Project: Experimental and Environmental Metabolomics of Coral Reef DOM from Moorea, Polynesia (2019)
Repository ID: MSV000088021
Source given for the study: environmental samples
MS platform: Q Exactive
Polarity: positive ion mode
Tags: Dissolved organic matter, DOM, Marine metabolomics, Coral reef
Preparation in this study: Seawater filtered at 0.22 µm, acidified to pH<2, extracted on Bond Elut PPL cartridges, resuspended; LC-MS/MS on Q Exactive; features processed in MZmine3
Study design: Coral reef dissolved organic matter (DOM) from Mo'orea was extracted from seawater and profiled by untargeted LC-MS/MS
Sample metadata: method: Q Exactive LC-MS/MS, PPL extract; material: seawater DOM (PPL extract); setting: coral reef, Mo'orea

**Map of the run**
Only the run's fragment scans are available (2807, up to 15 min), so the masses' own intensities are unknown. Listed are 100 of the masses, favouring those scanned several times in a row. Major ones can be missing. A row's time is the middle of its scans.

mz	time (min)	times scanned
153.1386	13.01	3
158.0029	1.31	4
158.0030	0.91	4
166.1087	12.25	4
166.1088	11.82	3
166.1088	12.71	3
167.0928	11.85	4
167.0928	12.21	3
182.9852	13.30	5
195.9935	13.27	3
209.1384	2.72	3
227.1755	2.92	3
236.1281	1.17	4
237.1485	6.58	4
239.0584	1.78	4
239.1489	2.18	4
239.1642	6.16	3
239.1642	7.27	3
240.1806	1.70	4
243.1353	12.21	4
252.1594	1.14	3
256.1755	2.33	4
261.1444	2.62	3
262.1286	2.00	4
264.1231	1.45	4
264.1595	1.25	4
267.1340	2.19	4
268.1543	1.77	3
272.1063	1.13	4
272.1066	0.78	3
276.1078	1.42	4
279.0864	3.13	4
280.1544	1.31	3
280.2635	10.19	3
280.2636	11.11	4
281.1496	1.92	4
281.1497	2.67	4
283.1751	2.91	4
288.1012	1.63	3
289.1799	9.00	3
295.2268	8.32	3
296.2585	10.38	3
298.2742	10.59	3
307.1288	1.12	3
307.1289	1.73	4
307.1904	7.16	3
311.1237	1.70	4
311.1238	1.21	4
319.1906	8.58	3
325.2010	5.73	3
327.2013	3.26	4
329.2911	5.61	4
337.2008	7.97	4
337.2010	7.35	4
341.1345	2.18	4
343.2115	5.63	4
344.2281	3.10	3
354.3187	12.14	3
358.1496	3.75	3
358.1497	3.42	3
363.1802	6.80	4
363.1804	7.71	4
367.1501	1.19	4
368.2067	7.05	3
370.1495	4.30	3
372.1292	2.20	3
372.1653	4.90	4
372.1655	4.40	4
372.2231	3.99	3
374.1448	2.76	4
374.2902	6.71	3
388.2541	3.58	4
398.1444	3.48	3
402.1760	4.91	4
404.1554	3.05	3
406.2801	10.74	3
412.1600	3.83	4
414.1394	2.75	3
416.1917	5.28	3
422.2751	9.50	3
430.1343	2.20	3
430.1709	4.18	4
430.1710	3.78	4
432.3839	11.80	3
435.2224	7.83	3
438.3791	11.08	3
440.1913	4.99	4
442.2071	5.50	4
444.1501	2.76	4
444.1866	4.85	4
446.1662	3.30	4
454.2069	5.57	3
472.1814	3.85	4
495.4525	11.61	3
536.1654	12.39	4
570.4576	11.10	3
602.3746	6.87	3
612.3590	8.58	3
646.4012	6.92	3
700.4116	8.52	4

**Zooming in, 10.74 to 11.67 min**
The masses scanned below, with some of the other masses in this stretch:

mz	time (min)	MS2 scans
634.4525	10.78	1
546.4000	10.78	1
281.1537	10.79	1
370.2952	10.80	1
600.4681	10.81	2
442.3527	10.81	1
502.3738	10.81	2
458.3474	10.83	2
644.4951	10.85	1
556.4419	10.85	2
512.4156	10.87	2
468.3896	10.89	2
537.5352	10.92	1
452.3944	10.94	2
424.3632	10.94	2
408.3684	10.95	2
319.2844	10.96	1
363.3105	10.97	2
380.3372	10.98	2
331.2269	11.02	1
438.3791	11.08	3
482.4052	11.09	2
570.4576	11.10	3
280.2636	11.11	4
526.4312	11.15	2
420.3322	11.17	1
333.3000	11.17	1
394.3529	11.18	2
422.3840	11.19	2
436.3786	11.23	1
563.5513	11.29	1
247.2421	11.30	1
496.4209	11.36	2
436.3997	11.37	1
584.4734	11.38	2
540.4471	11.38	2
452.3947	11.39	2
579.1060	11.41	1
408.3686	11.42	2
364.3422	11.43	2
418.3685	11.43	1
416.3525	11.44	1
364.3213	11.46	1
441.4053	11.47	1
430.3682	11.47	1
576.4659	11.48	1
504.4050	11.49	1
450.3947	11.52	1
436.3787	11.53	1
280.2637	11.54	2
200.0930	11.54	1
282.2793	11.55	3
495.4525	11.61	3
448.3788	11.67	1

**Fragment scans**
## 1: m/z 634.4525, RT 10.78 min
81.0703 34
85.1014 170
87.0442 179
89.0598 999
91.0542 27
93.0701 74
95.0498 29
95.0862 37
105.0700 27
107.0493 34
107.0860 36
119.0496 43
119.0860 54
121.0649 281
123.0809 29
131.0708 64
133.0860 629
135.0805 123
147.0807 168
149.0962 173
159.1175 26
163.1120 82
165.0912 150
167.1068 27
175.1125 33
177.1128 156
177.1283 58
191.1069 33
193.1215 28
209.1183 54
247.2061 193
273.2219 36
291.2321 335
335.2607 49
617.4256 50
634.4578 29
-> Level 2: Nonoxynol-9 | C33H60O10 | [M+NH4]+ | C(C)CCCCCCCc1ccc(OCCOCCOCCOCCOCCOCCOCCOCCOCCO)cc1. Belongs to Benzenoids > Phenol ethers.
Peaks: 85.1014 C6H13+; 87.0442 C4H7O2+; 89.0598 C4H9O2+; 91.0542 C7H7+ benzyl/tropylium; 93.0701 C7H9+; 95.0498 C6H7O+; 119.0496 C8H7O+; 119.0860 C9H11+; 121.0649 C8H9O+; 131.0708 C6H11O3+; 133.0860 C6H13O3+; 135.0805 C9H11O+; 147.0807 C10H11O+; 149.0962 C10H13O+; 163.1120 C11H15O+; 165.0912 C10H13O2+; 177.1128 C8H17O4+; 191.1069 C12H15O2+; 193.1215 C12H17O2+; 209.1183 C12H17O3+; 247.2061 C17H27O+; 273.2219 C19H29O+; 291.2321 C19H31O2+; 617.4256 C33H61O10+ (NH3 lost); 634.4578 precursor

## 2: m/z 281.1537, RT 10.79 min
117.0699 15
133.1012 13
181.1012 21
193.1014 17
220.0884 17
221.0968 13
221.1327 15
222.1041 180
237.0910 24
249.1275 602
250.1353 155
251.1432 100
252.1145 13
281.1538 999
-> Composition C19H21O2+; not identified further.
Peaks: 222.1041 C16H14O+•; 237.0910 C16H13O2+ (C3H8 lost); 249.1275 C18H17O+ (CH4O lost); 250.1353 C18H18O+•; 251.1432 C18H19O+ (CH2O lost); 281.1538 precursor

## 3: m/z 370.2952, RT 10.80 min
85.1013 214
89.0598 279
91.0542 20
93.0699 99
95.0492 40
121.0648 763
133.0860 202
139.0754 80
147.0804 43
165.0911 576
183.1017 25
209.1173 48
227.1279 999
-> Ion C21H40NO4+, likely [M+NH4]+ of C21H36O4; structure open. Class: Phenol ethers.
Chance of each structure for C21H36O4 [M+NH4]+: CCCCCCC(C)(C)c1ccc(OCCOCCOCCO)cc1 0.29; something else 0.71
Peaks: 85.1013 C6H13+; 93.0699 C7H9+; 95.0492 C6H7O+; 121.0648 C8H9O+; 139.0754 C8H11O2+; 147.0804 C10H11O+; 165.0911 C10H13O2+; 227.1279 C12H19O4+

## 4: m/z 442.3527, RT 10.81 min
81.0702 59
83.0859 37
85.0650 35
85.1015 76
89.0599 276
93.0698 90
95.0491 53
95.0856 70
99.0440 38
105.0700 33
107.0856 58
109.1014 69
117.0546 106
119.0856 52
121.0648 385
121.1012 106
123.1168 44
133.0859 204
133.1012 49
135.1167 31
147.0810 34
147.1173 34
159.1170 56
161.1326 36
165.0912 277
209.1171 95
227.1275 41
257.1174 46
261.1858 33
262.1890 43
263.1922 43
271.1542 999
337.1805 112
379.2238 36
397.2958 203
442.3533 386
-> Tentative composition C25H48NO5+.
Peaks: 81.0702 C6H9+; 85.1015 C6H13+; 93.0698 C7H9+; 95.0491 C6H7O+; 95.0856 C7H11+; 107.0856 C8H11+; 109.1014 C8H13+; 117.0546 C5H9O3+; 119.0856 C9H11+; 121.0648 C8H9O+; 121.1012 C9H13+; 123.1168 C9H15+; 133.1012 C10H13+; 159.1170 C12H15+; 165.0912 C10H13O2+; 209.1171 C12H17O3+; 227.1275 C12H19O4+; 271.1542 C14H23O5+; 397.2958 C23H41O5+ (C2H7N lost); 442.3533 precursor

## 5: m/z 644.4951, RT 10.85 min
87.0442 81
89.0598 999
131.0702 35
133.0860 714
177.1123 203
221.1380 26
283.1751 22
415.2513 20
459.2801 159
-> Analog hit: Polidocanol | CCCCCCCCCCCCOCCOCCOCCOCCOCCOCCOCCOCCOCCO | [M+NH4]+ | delta +44.0262 | +C2H4O. Likely C32H66O11, observed as [M+NH4]+. The link is tentative.
Peaks: 87.0442 C4H7O2+; 89.0598 C4H9O2+; 131.0702 C6H11O3+; 133.0860 C6H13O3+; 177.1123 C8H17O4+; 221.1380 C10H21O5+; 283.1751 C12H27O7+; 459.2801 C20H43O11+

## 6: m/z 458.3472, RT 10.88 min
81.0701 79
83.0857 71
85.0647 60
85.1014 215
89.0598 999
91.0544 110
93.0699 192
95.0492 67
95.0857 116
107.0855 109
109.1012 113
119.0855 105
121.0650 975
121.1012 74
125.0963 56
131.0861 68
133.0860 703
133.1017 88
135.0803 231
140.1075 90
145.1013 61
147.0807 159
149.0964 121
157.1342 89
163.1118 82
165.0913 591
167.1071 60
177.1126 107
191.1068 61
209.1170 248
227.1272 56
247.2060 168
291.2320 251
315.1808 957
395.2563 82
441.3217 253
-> Composition C25H48NO6+; not identified further. Class: Benzene and substituted derivatives.
Peaks: 81.0701 C6H9+; 83.0857 C6H11+; 85.0647 C5H9O+; 85.1014 C6H13+; 91.0544 C7H7+; 93.0699 C7H9+; 95.0492 C6H7O+; 95.0857 C7H11+; 107.0855 C8H11+; 109.1012 C8H13+; 119.0855 C9H11+; 121.0650 C8H9O+; 121.1012 C9H13+; 125.0963 C8H13O+; 131.0861 C10H11+; 133.1017 C10H13+; 135.0803 C9H11O+; 145.1013 C11H13+; 147.0807 C10H11O+; 149.0964 C10H13O+; 163.1118 C11H15O+; 165.0913 C10H13O2+; 167.1071 C10H15O2+; 191.1068 C12H15O2+; 209.1170 C12H17O3+; 227.1272 C12H19O4+; 247.2060 C17H27O+; 315.1808 C16H27O6+; 441.3217 C25H45O6+ (NH3 lost)

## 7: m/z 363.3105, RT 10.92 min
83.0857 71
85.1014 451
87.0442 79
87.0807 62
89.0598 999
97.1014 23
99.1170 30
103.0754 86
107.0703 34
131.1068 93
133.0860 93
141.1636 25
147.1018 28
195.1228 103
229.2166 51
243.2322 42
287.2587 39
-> Ion C20H43O5+, likely [M+H]+ of C20H42O5; structure open. Class: Organooxygen compounds.
Peaks: 83.0857 C6H11+; 85.1014 C6H13+; 87.0442 C4H7O2+; 87.0807 C5H11O+; 103.0754 C5H11O2+; 131.1068 C7H15O2+; 195.1228 C8H19O5+; 229.2166 C14H29O2+; 243.2322 C15H31O2+

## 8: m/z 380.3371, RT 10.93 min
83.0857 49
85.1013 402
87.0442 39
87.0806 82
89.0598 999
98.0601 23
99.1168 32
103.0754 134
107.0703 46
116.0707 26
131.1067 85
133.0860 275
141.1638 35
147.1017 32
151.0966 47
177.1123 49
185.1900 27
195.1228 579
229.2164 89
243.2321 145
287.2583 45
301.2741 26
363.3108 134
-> Appears at about the same time as scan 7, and together they fit one molecule, C20H42O5, as [M+H]+ there and [M+NH4]+ here. Likely 3,6,9,12-Tetraoxatetracosan-1-ol, CCCCCCCCCCCCOCCOCCOCCOCCO or a close isomer (C20H42O5, [M+NH4]+). Class: Organooxygen compounds.
Chance of each structure for C20H42O5 [M+NH4]+: 3,6,9,12-Tetraoxatetracosan-1-ol, CCCCCCCCCCCCOCCOCCOCCOCCO 0.32; CCCCCCCCCCOCCOCCOCC(C)OCC(C)O (in silico) 0.07; something else 0.61
Peaks: 83.0857 C6H11+; 85.1013 C6H13+; 87.0806 C5H11O+; 103.0754 C5H11O2+; 107.0703 C4H11O3+; 131.1067 C7H15O2+; 151.0966 C6H15O4+; 195.1228 C8H19O5+; 287.2583 C17H35O3+; 363.3108 C20H43O5+ (NH3 lost)

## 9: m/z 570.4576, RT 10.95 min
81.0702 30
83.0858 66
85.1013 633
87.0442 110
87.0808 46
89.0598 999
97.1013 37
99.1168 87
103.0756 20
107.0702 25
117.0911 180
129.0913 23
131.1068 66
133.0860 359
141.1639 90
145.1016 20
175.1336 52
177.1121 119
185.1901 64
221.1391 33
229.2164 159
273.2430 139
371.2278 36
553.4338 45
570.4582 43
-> Ion C29H64NO9+, likely [M+NH4]+ of C29H60O9; structure open. Class: Organooxygen compounds.
Peaks: 83.0858 C6H11+; 85.1013 C6H13+; 87.0442 C4H7O2+; 87.0808 C5H11O+; 89.0598 C4H9O2+; 99.1168 C7H15+; 117.0911 C6H13O2+; 131.1068 C7H15O2+; 133.0860 C6H13O3+; 141.1639 C10H21+; 175.1336 C9H19O3+; 177.1121 C8H17O4+; 185.1901 C12H25O+; 229.2164 C14H29O2+; 273.2430 C16H33O3+; 570.4582 precursor

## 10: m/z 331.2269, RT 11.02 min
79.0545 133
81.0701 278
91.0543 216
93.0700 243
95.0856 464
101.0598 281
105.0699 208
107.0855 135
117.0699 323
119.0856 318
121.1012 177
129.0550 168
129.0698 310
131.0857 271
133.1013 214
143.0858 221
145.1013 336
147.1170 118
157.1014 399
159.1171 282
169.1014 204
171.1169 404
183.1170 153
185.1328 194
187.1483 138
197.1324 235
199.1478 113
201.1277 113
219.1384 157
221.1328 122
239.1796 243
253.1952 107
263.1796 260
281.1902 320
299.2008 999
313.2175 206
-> Composition C21H31O3+; not identified further.
Peaks: 79.0545 C6H7+; 81.0701 C6H9+; 91.0543 C7H7+; 93.0700 C7H9+; 95.0856 C7H11+; 101.0598 C5H9O2+; 105.0699 C8H9+; 107.0855 C8H11+; 117.0699 C9H9+; 119.0856 C9H11+; 121.1012 C9H13+; 129.0550 C6H9O3+; 129.0698 C10H9+; 131.0857 C10H11+; 133.1013 C10H13+; 143.0858 C11H11+; 145.1013 C11H13+; 147.1170 C11H15+; 157.1014 C12H13+; 159.1171 C12H15+; 169.1014 C13H13+; 171.1169 C13H15+; 183.1170 C14H15+; 185.1328 C14H17+; 187.1483 C14H19+; 197.1324 C15H17+; 199.1478 C15H19+; 201.1277 C14H17O+; 219.1384 C14H19O2+; 239.1796 C18H23+ (C3H8O3 lost); 253.1952 C19H25+ (C2H6O3 lost); 263.1796 C20H23+; 281.1902 C20H25O+; 299.2008 C20H27O2+ (CH4O lost)

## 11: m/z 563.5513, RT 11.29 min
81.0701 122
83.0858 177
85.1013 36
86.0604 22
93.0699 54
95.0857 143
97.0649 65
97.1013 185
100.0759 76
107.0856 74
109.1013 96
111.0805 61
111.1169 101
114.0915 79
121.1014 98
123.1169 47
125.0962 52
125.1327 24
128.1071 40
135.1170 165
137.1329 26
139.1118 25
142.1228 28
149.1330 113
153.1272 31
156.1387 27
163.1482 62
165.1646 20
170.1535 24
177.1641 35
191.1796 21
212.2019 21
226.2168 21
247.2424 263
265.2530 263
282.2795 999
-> Composition C36H71N2O2+; not identified further. Class: Fatty Acyls.
Peaks: 81.0701 C6H9+; 83.0858 C6H11+; 93.0699 C7H9+; 95.0857 C7H11+; 97.0649 C6H9O+; 97.1013 C7H13+; 100.0759 C5H10NO+; 107.0856 C8H11+; 109.1013 C8H13+; 111.0805 C7H11O+; 111.1169 C8H15+; 114.0915 C6H12NO+; 121.1014 C9H13+; 123.1169 C9H15+; 125.0962 C8H13O+; 128.1071 C7H14NO+; 135.1170 C10H15+; 149.1330 C11H17+; 163.1482 C12H19+; 247.2424 C18H31+; 265.2530 C18H33O+; 282.2795 C18H36NO+

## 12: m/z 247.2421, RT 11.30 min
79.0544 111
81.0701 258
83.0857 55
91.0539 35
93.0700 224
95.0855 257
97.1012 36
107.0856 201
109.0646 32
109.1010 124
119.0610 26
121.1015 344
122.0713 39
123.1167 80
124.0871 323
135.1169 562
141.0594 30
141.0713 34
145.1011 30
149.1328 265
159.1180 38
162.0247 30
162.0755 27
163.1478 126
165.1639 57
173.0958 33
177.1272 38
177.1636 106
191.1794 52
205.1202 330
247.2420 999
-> Composition C18H31+; not identified further. Possibly formed in the source.
Peaks: 79.0544 C6H7+; 81.0701 C6H9+; 83.0857 C6H11+; 91.0539 C7H7+; 93.0700 C7H9+; 95.0855 C7H11+; 97.1012 C7H13+; 107.0856 C8H11+; 109.1010 C8H13+; 121.1015 C9H13+; 123.1167 C9H15+; 135.1169 C10H15+; 149.1328 C11H17+ (C7H14 lost); 163.1478 C12H19+ (C6H12 lost); 165.1639 C12H21+ (C6H10 lost); 177.1636 C13H21+ (C5H10 lost); 191.1794 C14H23+ (C4H8 lost); 247.2420 precursor

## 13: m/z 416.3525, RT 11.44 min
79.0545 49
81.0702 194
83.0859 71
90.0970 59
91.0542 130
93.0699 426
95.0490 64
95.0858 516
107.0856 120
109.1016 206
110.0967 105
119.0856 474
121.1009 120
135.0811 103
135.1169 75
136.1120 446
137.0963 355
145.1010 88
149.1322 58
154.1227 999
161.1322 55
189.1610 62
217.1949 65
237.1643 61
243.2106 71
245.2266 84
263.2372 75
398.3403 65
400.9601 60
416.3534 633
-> Composition C27H46NO2+; not identified further.
Peaks: 79.0545 C6H7+; 81.0702 C6H9+; 83.0859 C6H11+; 91.0542 C7H7+; 93.0699 C7H9+; 95.0490 C6H7O+; 95.0858 C7H11+; 107.0856 C8H11+; 109.1016 C8H13+; 110.0967 C7H12N+; 119.0856 C9H11+; 121.1009 C9H13+; 135.0811 C9H11O+; 135.1169 C10H15+; 136.1120 C9H14N+; 137.0963 C9H13O+; 145.1010 C11H13+; 149.1322 C11H17+; 154.1227 C9H16NO+; 161.1322 C12H17+; 217.1949 C16H25+; 243.2106 C18H27+; 245.2266 C18H29+; 263.2372 C18H31O+; 416.3534 precursor

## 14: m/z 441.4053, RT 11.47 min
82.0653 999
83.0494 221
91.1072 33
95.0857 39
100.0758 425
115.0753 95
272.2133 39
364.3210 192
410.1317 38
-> Tentative composition C26H53N2O3+.
Peaks: 82.0653 C5H8N+; 83.0494 C5H7O+; 100.0758 C5H10NO+; 115.0753 C6H11O2+; 364.3210 C23H42NO2+

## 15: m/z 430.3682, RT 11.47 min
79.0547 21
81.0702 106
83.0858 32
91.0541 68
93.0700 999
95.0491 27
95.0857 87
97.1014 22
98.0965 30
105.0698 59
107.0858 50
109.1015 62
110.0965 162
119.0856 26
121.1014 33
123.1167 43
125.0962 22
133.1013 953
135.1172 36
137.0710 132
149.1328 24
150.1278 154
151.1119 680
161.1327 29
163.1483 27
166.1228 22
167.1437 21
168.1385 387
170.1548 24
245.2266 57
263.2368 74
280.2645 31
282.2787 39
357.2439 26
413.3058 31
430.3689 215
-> Composition C28H48NO2+; not identified further.
Peaks: 81.0702 C6H9+; 91.0541 C7H7+; 93.0700 C7H9+; 95.0857 C7H11+; 105.0698 C8H9+; 107.0858 C8H11+; 109.1015 C8H13+; 110.0965 C7H12N+; 123.1167 C9H15+; 133.1013 C10H13+; 150.1278 C10H16N+; 151.1119 C10H15O+; 168.1385 C10H18NO+; 245.2266 C18H29+; 263.2368 C18H31O+; 430.3689 precursor

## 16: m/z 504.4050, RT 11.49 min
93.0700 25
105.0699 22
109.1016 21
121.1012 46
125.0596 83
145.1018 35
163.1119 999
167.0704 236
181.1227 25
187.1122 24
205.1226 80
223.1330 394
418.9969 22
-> Composition C31H54NO4+; not identified further.
Peaks: 121.1012 C9H13+; 125.0596 C7H9O2+; 163.1119 C11H15O+; 167.0704 C9H11O3+; 205.1226 C13H17O2+; 223.1330 C13H19O3+

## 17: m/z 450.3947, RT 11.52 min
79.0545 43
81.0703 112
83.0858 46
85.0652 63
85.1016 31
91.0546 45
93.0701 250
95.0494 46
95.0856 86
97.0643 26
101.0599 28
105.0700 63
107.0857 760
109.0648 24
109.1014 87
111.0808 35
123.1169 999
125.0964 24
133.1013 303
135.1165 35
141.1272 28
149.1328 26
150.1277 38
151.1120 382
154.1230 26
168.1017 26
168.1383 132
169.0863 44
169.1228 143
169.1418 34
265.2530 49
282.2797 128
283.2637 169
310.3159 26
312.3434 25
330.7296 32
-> Tentative composition C28H52NO3+.
Peaks: 79.0545 C6H7+; 81.0703 C6H9+; 83.0858 C6H11+; 85.0652 C5H9O+; 91.0546 C7H7+; 93.0701 C7H9+; 95.0494 C6H7O+; 95.0856 C7H11+; 105.0700 C8H9+; 107.0857 C8H11+; 109.1014 C8H13+; 123.1169 C9H15+; 133.1013 C10H13+; 151.1120 C10H15O+; 168.1383 C10H18NO+; 169.0863 C9H13O3+; 169.1228 C10H17O2+; 265.2530 C18H33O+; 282.2797 C18H36NO+; 283.2637 C18H35O2+

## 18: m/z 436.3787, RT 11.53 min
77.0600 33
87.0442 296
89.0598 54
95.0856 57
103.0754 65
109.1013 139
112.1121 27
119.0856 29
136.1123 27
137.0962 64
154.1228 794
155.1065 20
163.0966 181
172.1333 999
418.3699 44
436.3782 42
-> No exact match. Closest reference: FA 18:1 amide of gamma-aminobutyric acid ([M+H]+ 368.3159), shifted by +68.0626 (+C5H8). Ion C27H50NO3+, neutral C27H49NO3. Treat the relationship as a lead only.
Peaks: 87.0442 C4H7O2+; 95.0856 C7H11+; 109.1013 C8H13+; 154.1228 C9H16NO+; 155.1065 C9H15O2+; 172.1333 C9H18NO2+; 436.3782 precursor

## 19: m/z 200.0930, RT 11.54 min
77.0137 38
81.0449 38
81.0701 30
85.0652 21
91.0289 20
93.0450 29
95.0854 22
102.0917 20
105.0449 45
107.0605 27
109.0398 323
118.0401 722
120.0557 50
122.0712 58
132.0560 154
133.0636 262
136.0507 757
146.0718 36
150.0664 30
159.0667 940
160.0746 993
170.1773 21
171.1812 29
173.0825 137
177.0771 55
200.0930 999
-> Composition C10H10N5+; not identified further.
Peaks: 105.0449 C6H5N2+ (C4H5N3 lost); 118.0401 C6H4N3+ (C4H6N2 lost); 120.0557 C6H6N3+ (C4H4N2 lost); 122.0712 C6H8N3+ (C4H2N2 lost); 132.0560 C7H6N3+ (C3H4N2 lost); 133.0636 C7H7N3+•; 159.0667 C8H7N4+ (C2H3N lost); 160.0746 C8H8N4+•; 173.0825 C9H9N4+ (HCN lost); 200.0930 precursor

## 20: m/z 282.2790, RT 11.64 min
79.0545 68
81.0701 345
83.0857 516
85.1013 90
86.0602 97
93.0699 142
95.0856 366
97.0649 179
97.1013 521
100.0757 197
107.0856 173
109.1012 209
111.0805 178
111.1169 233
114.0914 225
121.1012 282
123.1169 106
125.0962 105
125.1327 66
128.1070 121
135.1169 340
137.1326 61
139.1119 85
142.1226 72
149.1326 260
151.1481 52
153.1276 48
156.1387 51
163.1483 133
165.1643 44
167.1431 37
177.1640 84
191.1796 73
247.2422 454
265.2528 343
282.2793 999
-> Composition C18H36NO+; not identified further. Class: Fatty Acyls.
Peaks: 79.0545 C6H7+; 81.0701 C6H9+; 83.0857 C6H11+; 85.1013 C6H13+; 86.0602 C4H8NO+; 93.0699 C7H9+; 95.0856 C7H11+; 97.0649 C6H9O+; 97.1013 C7H13+; 100.0757 C5H10NO+; 107.0856 C8H11+; 109.1012 C8H13+; 111.0805 C7H11O+; 111.1169 C8H15+; 114.0914 C6H12NO+; 121.1012 C9H13+; 123.1169 C9H15+; 125.0962 C8H13O+; 125.1327 C9H17+; 128.1070 C7H14NO+; 135.1169 C10H15+; 137.1326 C10H17+; 139.1119 C9H15O+; 142.1226 C8H16NO+; 149.1326 C11H17+; 151.1481 C11H19+; 153.1276 C10H17O+; 156.1387 C9H18NO+; 165.1643 C12H21+; 167.1431 C11H19O+; 247.2422 C18H31+ (H2O + NH3 lost); 265.2528 C18H33O+ (NH3 lost); 282.2793 precursor

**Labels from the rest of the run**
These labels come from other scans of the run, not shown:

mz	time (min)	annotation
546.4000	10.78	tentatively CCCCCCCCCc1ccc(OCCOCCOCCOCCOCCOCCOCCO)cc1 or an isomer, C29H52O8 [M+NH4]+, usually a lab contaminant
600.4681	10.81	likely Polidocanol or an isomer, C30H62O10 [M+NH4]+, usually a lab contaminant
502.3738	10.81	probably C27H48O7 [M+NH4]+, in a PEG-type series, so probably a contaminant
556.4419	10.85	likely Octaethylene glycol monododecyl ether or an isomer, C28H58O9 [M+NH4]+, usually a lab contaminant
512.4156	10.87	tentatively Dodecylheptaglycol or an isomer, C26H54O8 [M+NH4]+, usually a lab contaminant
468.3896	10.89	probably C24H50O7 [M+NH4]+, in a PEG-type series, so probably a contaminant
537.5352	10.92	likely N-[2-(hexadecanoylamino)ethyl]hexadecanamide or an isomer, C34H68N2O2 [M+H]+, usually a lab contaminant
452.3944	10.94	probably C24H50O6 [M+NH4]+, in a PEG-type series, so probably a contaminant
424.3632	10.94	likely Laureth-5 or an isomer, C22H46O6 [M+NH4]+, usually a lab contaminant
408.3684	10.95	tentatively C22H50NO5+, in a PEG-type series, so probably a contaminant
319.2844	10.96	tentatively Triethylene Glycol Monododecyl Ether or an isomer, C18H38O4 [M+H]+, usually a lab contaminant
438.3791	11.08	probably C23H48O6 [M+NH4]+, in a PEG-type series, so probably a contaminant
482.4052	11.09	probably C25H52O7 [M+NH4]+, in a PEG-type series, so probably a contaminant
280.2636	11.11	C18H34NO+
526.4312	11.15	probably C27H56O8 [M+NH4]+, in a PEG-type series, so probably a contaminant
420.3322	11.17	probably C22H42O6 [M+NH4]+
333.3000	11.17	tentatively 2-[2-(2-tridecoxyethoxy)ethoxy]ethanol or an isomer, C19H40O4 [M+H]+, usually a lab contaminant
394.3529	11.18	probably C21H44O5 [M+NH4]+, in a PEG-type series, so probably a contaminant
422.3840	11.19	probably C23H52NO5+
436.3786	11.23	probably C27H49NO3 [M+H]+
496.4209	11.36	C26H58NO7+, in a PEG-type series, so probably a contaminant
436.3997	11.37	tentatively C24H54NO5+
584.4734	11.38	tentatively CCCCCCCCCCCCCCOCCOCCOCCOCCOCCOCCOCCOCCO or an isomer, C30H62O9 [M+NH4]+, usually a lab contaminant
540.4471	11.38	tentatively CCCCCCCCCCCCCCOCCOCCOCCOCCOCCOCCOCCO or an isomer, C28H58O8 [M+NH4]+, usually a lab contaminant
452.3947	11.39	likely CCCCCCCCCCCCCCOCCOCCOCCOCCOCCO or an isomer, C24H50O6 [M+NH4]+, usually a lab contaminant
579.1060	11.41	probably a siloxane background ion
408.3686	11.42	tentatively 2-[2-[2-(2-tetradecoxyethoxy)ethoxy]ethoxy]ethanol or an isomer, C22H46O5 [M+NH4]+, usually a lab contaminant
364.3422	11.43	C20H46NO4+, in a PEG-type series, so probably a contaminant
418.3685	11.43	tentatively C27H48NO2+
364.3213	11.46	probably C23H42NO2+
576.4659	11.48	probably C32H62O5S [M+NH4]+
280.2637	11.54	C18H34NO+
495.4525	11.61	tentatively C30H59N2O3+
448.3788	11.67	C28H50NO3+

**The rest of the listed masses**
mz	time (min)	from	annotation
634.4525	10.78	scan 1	putatively Nonoxynol-9, C33H60O10 [M+NH4]+, usually a lab contaminant
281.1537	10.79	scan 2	C19H21O2+
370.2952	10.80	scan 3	probably C21H36O4 [M+NH4]+, in a PEG-type series, so probably a contaminant
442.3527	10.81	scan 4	tentatively C25H48NO5+
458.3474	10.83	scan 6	C25H48NO6+, in a PEG-type series, so probably a contaminant
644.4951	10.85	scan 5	probably C32H66O11 [M+NH4]+, in a PEG-type series, so probably a contaminant
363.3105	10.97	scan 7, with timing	probably [M+H]+ of the molecule that gives 380.3372 (likely 3,6,9,12-Tetraoxatetracosan-1-ol or an isomer), usually a lab contaminant
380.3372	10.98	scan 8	likely 3,6,9,12-Tetraoxatetracosan-1-ol or an isomer, C20H42O5 [M+NH4]+, usually a lab contaminant
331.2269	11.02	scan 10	C21H31O3+
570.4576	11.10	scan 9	probably C29H60O9 [M+NH4]+, in a PEG-type series, so probably a contaminant
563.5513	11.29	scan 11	C36H71N2O2+
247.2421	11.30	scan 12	C18H31+
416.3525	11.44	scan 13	C27H46NO2+
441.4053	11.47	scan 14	tentatively C26H53N2O3+
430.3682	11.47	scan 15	C28H48NO2+
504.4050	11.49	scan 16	C31H54NO4+
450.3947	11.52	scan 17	tentatively C28H52NO3+
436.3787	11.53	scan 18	probably C27H49NO3 [M+H]+
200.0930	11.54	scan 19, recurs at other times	C10H10N5+ (perhaps background, or a peak's tail)
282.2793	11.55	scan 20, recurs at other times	C18H36NO+ (perhaps background, or a peak's tail)

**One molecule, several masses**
- At 10.98 min, 2 masses probably come from one molecule, likely 3,6,9,12-Tetraoxatetracosan-1-ol or an isomer (C20H42O5), usually a lab contaminant: 380.3372 [M+NH4]+ and 363.3105 [M+H]+.